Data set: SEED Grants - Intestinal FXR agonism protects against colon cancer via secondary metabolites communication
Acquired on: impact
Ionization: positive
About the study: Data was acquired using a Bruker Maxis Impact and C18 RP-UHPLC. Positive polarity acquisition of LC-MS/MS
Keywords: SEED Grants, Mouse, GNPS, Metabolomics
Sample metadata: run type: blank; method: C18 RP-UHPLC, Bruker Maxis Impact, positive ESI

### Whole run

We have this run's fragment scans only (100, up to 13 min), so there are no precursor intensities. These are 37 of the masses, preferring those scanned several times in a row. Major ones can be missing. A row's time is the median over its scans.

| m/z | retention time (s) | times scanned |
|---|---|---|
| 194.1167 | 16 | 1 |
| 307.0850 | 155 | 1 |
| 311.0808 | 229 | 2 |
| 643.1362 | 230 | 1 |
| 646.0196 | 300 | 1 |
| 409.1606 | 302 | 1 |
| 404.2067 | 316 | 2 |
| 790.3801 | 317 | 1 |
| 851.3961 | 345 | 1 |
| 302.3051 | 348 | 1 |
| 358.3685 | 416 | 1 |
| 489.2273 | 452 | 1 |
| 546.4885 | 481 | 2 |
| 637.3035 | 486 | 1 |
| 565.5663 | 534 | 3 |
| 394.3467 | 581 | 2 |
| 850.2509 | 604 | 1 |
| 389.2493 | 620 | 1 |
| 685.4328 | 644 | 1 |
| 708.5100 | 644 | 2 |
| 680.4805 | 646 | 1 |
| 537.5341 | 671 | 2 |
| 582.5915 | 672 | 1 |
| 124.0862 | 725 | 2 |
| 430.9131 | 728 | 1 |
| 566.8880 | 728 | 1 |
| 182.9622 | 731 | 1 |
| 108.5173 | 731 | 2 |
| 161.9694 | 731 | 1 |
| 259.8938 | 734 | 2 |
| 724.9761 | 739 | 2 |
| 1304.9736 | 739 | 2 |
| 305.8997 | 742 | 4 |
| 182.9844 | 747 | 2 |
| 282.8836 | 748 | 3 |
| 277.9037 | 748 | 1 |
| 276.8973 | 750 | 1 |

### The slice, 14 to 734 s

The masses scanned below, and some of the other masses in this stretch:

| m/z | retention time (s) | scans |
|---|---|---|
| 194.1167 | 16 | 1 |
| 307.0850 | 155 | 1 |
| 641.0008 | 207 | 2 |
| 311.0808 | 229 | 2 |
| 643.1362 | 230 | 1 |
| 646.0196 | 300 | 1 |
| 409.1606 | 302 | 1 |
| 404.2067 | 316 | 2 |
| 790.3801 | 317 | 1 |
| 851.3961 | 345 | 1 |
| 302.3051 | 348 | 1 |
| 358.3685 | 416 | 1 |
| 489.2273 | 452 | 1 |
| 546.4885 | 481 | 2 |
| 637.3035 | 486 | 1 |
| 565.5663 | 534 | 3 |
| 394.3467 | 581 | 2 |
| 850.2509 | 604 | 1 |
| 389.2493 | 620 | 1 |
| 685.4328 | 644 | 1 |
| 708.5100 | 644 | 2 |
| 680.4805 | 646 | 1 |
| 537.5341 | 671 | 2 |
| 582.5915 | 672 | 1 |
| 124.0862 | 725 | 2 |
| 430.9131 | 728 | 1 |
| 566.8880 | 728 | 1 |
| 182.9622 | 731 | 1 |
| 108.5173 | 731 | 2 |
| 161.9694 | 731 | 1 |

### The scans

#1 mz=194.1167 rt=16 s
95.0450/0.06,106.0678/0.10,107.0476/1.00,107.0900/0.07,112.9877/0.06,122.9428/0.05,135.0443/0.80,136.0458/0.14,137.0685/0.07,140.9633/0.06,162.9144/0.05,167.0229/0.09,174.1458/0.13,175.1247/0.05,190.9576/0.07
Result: Composition C11H16NO2+; not identified further. A better scan would help confirm this. Much of the strong signal is not assigned to this ion.

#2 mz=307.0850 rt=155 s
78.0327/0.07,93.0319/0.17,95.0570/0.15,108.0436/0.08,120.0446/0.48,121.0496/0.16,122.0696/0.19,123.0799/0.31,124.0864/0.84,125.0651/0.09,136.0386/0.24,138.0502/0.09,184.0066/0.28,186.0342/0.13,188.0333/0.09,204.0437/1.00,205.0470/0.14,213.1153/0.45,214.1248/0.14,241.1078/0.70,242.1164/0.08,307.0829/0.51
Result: Low-mass fragments fit 124.0864 C6H10N3+. Tentative formulas, best first: C13H15N4O3S+, score 0.15.

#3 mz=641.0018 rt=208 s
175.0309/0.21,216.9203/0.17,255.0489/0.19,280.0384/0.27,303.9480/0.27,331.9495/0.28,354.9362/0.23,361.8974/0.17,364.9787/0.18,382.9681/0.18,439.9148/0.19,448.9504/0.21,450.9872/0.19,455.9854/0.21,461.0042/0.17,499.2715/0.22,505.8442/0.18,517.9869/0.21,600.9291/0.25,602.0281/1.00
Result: Reads as inorganic or metal-containing ion. Confidence 0.65.

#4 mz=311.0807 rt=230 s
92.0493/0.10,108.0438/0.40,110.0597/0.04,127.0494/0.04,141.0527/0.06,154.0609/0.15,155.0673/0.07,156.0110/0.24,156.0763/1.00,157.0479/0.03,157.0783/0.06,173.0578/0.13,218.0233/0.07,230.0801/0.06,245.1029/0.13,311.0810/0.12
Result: [M+H]+ of C12H14N4O4S, probably Sulfadimethoxine, COc1cc(NS(=O)(=O)c2ccc(N)cc2)nc(OC)n1. Confidence 0.78. Class: Benzene and substituted derivatives.
Possible structures for C12H14N4O4S [M+H]+ (probability):
Sulfadimethoxine, COc1cc(NS(=O)(=O)c2ccc(N)cc2)nc(OC)n1: 78%
sulphamoprine, COc1cc(OC)nc(NS(=O)(=O)c2ccc(N)cc2)n1: 9%
Sulfadoxine, COc1ncnc(NS(=O)(=O)c2ccc(N)cc2)c1OC: 5%
other: 8%
Peaks:
92.0493 = C6H6N+ from *c1ccc(N)cc1
108.0438 = C6H6NO+
127.0494 = C5H7N2O2+ loss of C7H8N2O2S
154.0609 = C6H8N3O2+ from *Nc1cc(OC)nc(OC)n1
156.0110 = C6H6NO2S+ from *S(=O)(=O)c1ccc(N)cc1
156.0763 = C6H10N3O2+ from *Nc1cc(OC)nc(OC)n1
173.0578 = C9H7N3O+•
218.0233 = C6H8N3O4S+ from *S(=O)(=O)Nc1cc(OC)nc(OC)n1
245.1029 = C12H13N4O2+ loss of H2O2S
311.0810 = C12H15N4O4S+ (precursor)

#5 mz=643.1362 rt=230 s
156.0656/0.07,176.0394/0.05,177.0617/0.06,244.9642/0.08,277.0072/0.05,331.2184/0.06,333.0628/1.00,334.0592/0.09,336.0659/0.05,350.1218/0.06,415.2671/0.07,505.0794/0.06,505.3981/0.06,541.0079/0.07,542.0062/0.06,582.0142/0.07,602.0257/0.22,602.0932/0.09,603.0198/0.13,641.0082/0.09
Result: Elutes with scan 4, and together they fit one molecule, C12H14N4O4S, as [M+H]+ there and [2M+Na]+ here. So this ion is probably C24H28N8NaO8S2+.
Peaks:
156.0656 = C7H10NO3+
177.0617 = C4H9N4O4+

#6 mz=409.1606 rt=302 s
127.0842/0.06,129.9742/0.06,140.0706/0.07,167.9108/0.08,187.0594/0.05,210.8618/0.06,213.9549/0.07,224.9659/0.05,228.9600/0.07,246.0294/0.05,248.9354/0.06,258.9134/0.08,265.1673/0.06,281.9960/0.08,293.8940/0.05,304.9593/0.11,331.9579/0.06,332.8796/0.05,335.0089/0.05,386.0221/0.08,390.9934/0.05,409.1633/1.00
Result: Tentative composition C22H26NaO6+. A better scan would help confirm this.

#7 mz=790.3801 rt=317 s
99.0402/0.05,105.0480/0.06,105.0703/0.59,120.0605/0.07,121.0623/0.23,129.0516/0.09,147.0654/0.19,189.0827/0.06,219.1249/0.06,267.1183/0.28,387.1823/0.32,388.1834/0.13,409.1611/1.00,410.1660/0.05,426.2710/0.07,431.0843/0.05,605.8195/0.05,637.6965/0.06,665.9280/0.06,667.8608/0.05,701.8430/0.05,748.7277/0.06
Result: Tentative composition C44H56NO12+. This ion alone may not settle the call.

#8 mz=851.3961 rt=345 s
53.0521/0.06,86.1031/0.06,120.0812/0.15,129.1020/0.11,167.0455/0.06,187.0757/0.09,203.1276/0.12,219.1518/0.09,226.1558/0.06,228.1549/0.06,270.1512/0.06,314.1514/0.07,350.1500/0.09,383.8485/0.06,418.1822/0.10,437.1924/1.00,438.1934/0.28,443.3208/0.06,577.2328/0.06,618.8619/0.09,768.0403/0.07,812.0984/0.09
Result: Low-mass fragments fit 120.0812 C8H10N+.

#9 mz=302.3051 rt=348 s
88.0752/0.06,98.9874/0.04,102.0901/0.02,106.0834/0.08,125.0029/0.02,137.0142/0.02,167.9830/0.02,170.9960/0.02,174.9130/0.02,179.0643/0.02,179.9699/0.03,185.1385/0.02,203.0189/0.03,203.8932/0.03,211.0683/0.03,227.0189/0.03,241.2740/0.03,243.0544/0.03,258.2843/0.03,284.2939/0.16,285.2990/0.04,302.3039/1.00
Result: Composition C18H40NO2+; not identified further.

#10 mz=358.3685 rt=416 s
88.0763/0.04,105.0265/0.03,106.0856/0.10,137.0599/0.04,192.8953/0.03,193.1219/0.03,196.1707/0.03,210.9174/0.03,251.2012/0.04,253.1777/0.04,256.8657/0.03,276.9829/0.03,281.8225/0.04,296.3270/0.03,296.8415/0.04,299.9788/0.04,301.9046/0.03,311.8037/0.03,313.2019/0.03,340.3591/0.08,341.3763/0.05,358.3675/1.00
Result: Tentative composition C22H48NO2+.

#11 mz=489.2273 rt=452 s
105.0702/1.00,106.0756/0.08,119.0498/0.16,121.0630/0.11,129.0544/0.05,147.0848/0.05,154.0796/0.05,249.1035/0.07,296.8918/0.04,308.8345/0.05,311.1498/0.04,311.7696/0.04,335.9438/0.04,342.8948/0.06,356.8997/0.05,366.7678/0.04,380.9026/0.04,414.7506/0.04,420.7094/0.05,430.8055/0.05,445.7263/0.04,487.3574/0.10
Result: Tentative composition C30H33O6+. This ion alone may not settle the call. Confidence 0.71.
Peaks:
105.0702 = C8H9+
119.0498 = C8H7O+
129.0544 = C6H9O3+
311.1498 = C16H23O6+ loss of C14H10

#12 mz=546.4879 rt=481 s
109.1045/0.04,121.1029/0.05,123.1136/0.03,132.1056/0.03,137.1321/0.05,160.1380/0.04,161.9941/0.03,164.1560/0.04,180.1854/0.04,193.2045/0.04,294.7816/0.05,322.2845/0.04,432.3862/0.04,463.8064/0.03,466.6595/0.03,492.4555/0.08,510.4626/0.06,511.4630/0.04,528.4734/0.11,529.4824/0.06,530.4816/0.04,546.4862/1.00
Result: Tentative composition C35H64NO3+.

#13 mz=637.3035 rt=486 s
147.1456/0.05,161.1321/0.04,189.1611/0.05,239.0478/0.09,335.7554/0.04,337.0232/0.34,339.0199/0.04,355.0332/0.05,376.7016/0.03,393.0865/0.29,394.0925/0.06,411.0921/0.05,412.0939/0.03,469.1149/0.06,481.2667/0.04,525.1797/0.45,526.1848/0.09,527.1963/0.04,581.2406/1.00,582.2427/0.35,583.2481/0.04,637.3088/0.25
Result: Tentative composition C33H51O8P2+. Confidence 0.58.
Possible structures for C33H50O8P2 [M+H]+ (probability):
CC(C)(C)c1ccc(OP2(=O)OCC3(CO2)COP(=O)(Oc2ccc(C(C)(C)C)cc2C(C)(C)C)OC3)c(C(C)(C)C)c1: 47%
other: 53%
Peaks:
161.1321 = C12H17+
337.0232 = C11H15O8P2+
393.0865 = C15H23O8P2+
469.1149 = C21H27O8P2+ loss of C12H24
525.1797 = C25H35O8P2+ loss of C8H16
527.1963 = C25H37O8P2+ loss of C8H14
581.2406 = C29H43O8P2+ loss of C4H8
637.3088 = C33H51O8P2+ (precursor)

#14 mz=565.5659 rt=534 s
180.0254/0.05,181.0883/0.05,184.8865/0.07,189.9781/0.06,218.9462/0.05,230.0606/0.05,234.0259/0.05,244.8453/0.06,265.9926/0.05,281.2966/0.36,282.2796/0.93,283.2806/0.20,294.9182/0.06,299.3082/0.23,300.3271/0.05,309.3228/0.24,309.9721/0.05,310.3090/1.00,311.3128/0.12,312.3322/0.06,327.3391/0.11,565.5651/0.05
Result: Likely N-[2-(hexadecanoylamino)ethyl]octadecanamide, CCCCCCCCCCCCCCCCCC(=O)NCCNC(=O)CCCCCCCCCCCCCCC or a close isomer (C36H72N2O2, [M+H]+). Confidence 0.74. Class: Fatty Acyls. A better scan would help confirm this.
Peaks:
282.2796 = C18H36NO+
300.3271 = C19H42NO+
310.3090 = C20H40NO+
565.5651 = C36H73N2O2+ (precursor)

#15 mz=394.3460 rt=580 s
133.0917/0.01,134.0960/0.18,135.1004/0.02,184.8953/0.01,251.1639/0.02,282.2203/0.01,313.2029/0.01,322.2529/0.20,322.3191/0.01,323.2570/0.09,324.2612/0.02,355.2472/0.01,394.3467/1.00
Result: [M+H]+ of C28H43N, probably DODPA, CC(C)(C)CC(C)(C)c1ccc(Nc2ccc(C(C)(C)CC(C)(C)C)cc2)cc1. Confidence 0.72. Class: Benzene and substituted derivatives. A better scan would help confirm this.
Possible structures for C28H43N [M+H]+ (probability):
DODPA, CC(C)(C)CC(C)(C)c1ccc(Nc2ccc(C(C)(C)CC(C)(C)C)cc2)cc1: 72%
CCC(C)CC(C)(C)c1ccc(Nc2ccc(C(C)(C)CC(C)(C)C)cc2)cc1: 5%
other: 23%
Peaks:
134.0960 = C9H12N+
282.2203 = C20H28N+ from *c1ccc(Nc2ccc(C(C)(C)CC(C)(C)C)cc2)cc1
322.2529 = C23H32N+ from *C(C)(C)c1ccc(Nc2ccc(C(C)(C)CC(C)(C)C)cc2)cc1
394.3467 = C28H44N+ (precursor)

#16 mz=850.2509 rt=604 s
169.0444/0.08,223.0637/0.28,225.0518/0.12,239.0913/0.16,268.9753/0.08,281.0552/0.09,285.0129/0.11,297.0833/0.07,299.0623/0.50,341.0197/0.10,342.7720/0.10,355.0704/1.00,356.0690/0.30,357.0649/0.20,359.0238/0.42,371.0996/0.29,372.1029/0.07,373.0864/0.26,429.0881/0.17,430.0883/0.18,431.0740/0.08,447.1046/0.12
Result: Reads as siloxane background ion. Confidence 0.95.

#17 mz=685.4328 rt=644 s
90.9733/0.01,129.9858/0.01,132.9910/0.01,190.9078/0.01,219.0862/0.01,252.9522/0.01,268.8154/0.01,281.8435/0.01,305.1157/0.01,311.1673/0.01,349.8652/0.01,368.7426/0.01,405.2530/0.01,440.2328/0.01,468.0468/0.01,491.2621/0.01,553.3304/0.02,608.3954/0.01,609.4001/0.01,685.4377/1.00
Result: Tentative composition C42H63NaO4P+. A better scan would help confirm this.

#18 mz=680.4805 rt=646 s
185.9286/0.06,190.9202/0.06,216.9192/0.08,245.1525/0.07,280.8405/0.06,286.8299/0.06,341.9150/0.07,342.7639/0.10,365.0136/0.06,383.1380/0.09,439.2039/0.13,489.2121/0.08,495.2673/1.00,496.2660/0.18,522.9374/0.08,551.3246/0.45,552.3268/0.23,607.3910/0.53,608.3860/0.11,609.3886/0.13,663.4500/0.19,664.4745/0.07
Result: [M+NH4]+ of C42H63O4P, probably Tris(2,4-di-tert-butylphenyl)phosphate, CC(C)(C)c1ccc(OP(=O)(Oc2ccc(C(C)(C)C)cc2C(C)(C)C)Oc2ccc(C(C)(C)C)cc2C(C)(C)C)c(C(C)(C)C)c1. Confidence 0.70. Class: Organic phosphoric acids and derivatives.
Possible structures for C42H63O4P [M+NH4]+ (probability):
Tris(2,4-di-tert-butylphenyl)phosphate, CC(C)(C)c1ccc(OP(=O)(Oc2ccc(C(C)(C)C)cc2C(C)(C)C)Oc2ccc(C(C)(C)C)cc2C(C)(C)C)c(C(C)(C)C)c1: 70%
other: 30%
Peaks:
383.1380 = C22H24O4P+
439.2039 = C26H32O4P+
495.2673 = C30H40O4P+ loss of C12H27N
551.3246 = C34H48O4P+ loss of C8H19N
607.3910 = C38H56O4P+ loss of C4H11N
608.3860 = C37H55NO4P+ loss of C5H12
663.4500 = C42H64O4P+ loss of NH3

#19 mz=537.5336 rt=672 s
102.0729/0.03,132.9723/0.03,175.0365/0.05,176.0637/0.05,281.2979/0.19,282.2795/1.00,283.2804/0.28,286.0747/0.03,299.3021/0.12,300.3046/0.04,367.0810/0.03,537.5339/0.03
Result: C34H69N2O2+; most likely C34H68N2O2 as [M+H]+. No structure assigned. A better scan would help confirm this. Confidence 0.93.
Possible structures for C34H68N2O2 [M+H]+ (probability):
N-[2-(hexadecanoylamino)ethyl]hexadecanamide, CCCCCCCCCCCCCCCC(=O)NCCNC(=O)CCCCCCCCCCCCCCC: 45%
other: 55%
Peaks:
282.2795 = C18H36NO+
537.5339 = C34H69N2O2+ (precursor)

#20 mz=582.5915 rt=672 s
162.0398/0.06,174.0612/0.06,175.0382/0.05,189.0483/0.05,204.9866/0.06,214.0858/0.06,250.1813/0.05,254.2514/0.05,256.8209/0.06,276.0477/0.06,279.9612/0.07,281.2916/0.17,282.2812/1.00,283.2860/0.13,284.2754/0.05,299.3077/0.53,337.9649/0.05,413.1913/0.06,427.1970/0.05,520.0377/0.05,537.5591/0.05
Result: Tentative composition C36H76N3O2+. A better scan would help confirm this.

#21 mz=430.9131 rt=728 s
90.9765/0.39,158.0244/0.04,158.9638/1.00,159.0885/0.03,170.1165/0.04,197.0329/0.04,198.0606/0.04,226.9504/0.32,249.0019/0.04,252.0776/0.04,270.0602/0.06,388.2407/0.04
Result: Reads as salt cluster ion. Confidence 0.84.

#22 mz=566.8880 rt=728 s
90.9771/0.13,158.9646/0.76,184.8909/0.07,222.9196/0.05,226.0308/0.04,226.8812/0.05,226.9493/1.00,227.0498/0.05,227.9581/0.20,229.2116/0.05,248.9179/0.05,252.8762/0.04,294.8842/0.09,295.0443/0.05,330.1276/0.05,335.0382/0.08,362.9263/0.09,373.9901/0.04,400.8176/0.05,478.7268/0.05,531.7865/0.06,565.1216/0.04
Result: Reads as salt cluster ion. Confidence 0.86.

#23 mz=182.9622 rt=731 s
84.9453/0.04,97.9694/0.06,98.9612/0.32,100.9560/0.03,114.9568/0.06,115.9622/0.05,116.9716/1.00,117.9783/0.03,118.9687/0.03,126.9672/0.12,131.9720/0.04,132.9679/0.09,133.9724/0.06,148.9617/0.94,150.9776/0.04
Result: Reads as inorganic or metal-containing ion. Confidence 0.80.

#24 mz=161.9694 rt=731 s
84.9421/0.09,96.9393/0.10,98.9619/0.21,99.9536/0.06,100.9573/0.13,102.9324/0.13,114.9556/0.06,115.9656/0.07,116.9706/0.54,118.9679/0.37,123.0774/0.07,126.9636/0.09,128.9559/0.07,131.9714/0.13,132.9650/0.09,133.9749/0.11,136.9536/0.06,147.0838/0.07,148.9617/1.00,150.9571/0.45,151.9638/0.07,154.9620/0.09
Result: Reads as inorganic or metal-containing ion. Confidence 0.80.

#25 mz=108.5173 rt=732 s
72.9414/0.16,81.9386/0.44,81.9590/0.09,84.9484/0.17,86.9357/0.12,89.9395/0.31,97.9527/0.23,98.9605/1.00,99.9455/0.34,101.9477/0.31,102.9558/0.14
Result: Reads as inorganic or metal-containing ion. Confidence 0.80.

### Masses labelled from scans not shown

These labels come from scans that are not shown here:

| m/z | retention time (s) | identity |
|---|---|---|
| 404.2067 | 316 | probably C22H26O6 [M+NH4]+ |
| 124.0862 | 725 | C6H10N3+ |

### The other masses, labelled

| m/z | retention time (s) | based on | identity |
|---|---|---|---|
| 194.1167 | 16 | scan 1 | probably C11H16NO2+ (the spectrum may be mixed) |
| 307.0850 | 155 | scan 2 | unknown |
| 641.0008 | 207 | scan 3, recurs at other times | probably an inorganic or metal-containing ion (perhaps background, or a peak's tail) |
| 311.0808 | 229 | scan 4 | likely Sulfadimethoxine, C12H14N4O4S [M+H]+, often an added standard |
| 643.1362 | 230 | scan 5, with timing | probably [2M+Na]+ of the molecule that gives 311.0808 (likely Sulfadimethoxine), often an added standard |
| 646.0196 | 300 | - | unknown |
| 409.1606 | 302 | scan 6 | tentatively C22H26NaO6+ |
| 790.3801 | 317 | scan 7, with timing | probably [2M+NH4]+ of the molecule that gives 404.2067 (C22H26O6) |
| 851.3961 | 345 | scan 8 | unknown |
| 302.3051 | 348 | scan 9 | probably C18H40NO2+ |
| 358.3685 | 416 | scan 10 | tentatively C22H48NO2+ |
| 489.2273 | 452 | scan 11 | tentatively C30H33O6+ |
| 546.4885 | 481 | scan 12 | tentatively C35H64NO3+ |
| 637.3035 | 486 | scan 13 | tentatively C33H51O8P2+ |
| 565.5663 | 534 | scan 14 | likely N-[2-(hexadecanoylamino)ethyl]octadecanamide or an isomer, C36H72N2O2 [M+H]+, usually a lab contaminant |
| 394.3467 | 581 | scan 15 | likely DODPA, C28H43N [M+H]+, usually a lab contaminant |
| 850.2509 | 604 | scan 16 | probably a siloxane background ion |
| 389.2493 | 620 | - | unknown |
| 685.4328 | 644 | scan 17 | tentatively C42H63NaO4P+ |
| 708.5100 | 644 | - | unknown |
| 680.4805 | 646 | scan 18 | likely Tris(2,4-di-tert-butylphenyl)phosphate, C42H63O4P [M+NH4]+, usually a lab contaminant |
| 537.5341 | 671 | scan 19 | probably C34H68N2O2 [M+H]+ |
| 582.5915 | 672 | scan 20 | tentatively C36H76N3O2+ |
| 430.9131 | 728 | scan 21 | probably a salt cluster ion |
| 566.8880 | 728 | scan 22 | probably a salt cluster ion |
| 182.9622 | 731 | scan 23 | probably an inorganic or metal-containing ion |
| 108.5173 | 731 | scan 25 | probably an inorganic or metal-containing ion |
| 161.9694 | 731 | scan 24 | probably an inorganic or metal-containing ion |

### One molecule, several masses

- At 229 s, 2 masses probably come from one molecule, likely Sulfadimethoxine (C12H14N4O4S), often an added standard: 311.0808 [M+H]+ and 643.1362 [2M+Na]+.
- At 316 s, 2 masses probably come from one molecule, C22H26O6: 404.2067 [M+NH4]+ and 790.3801 [2M+NH4]+.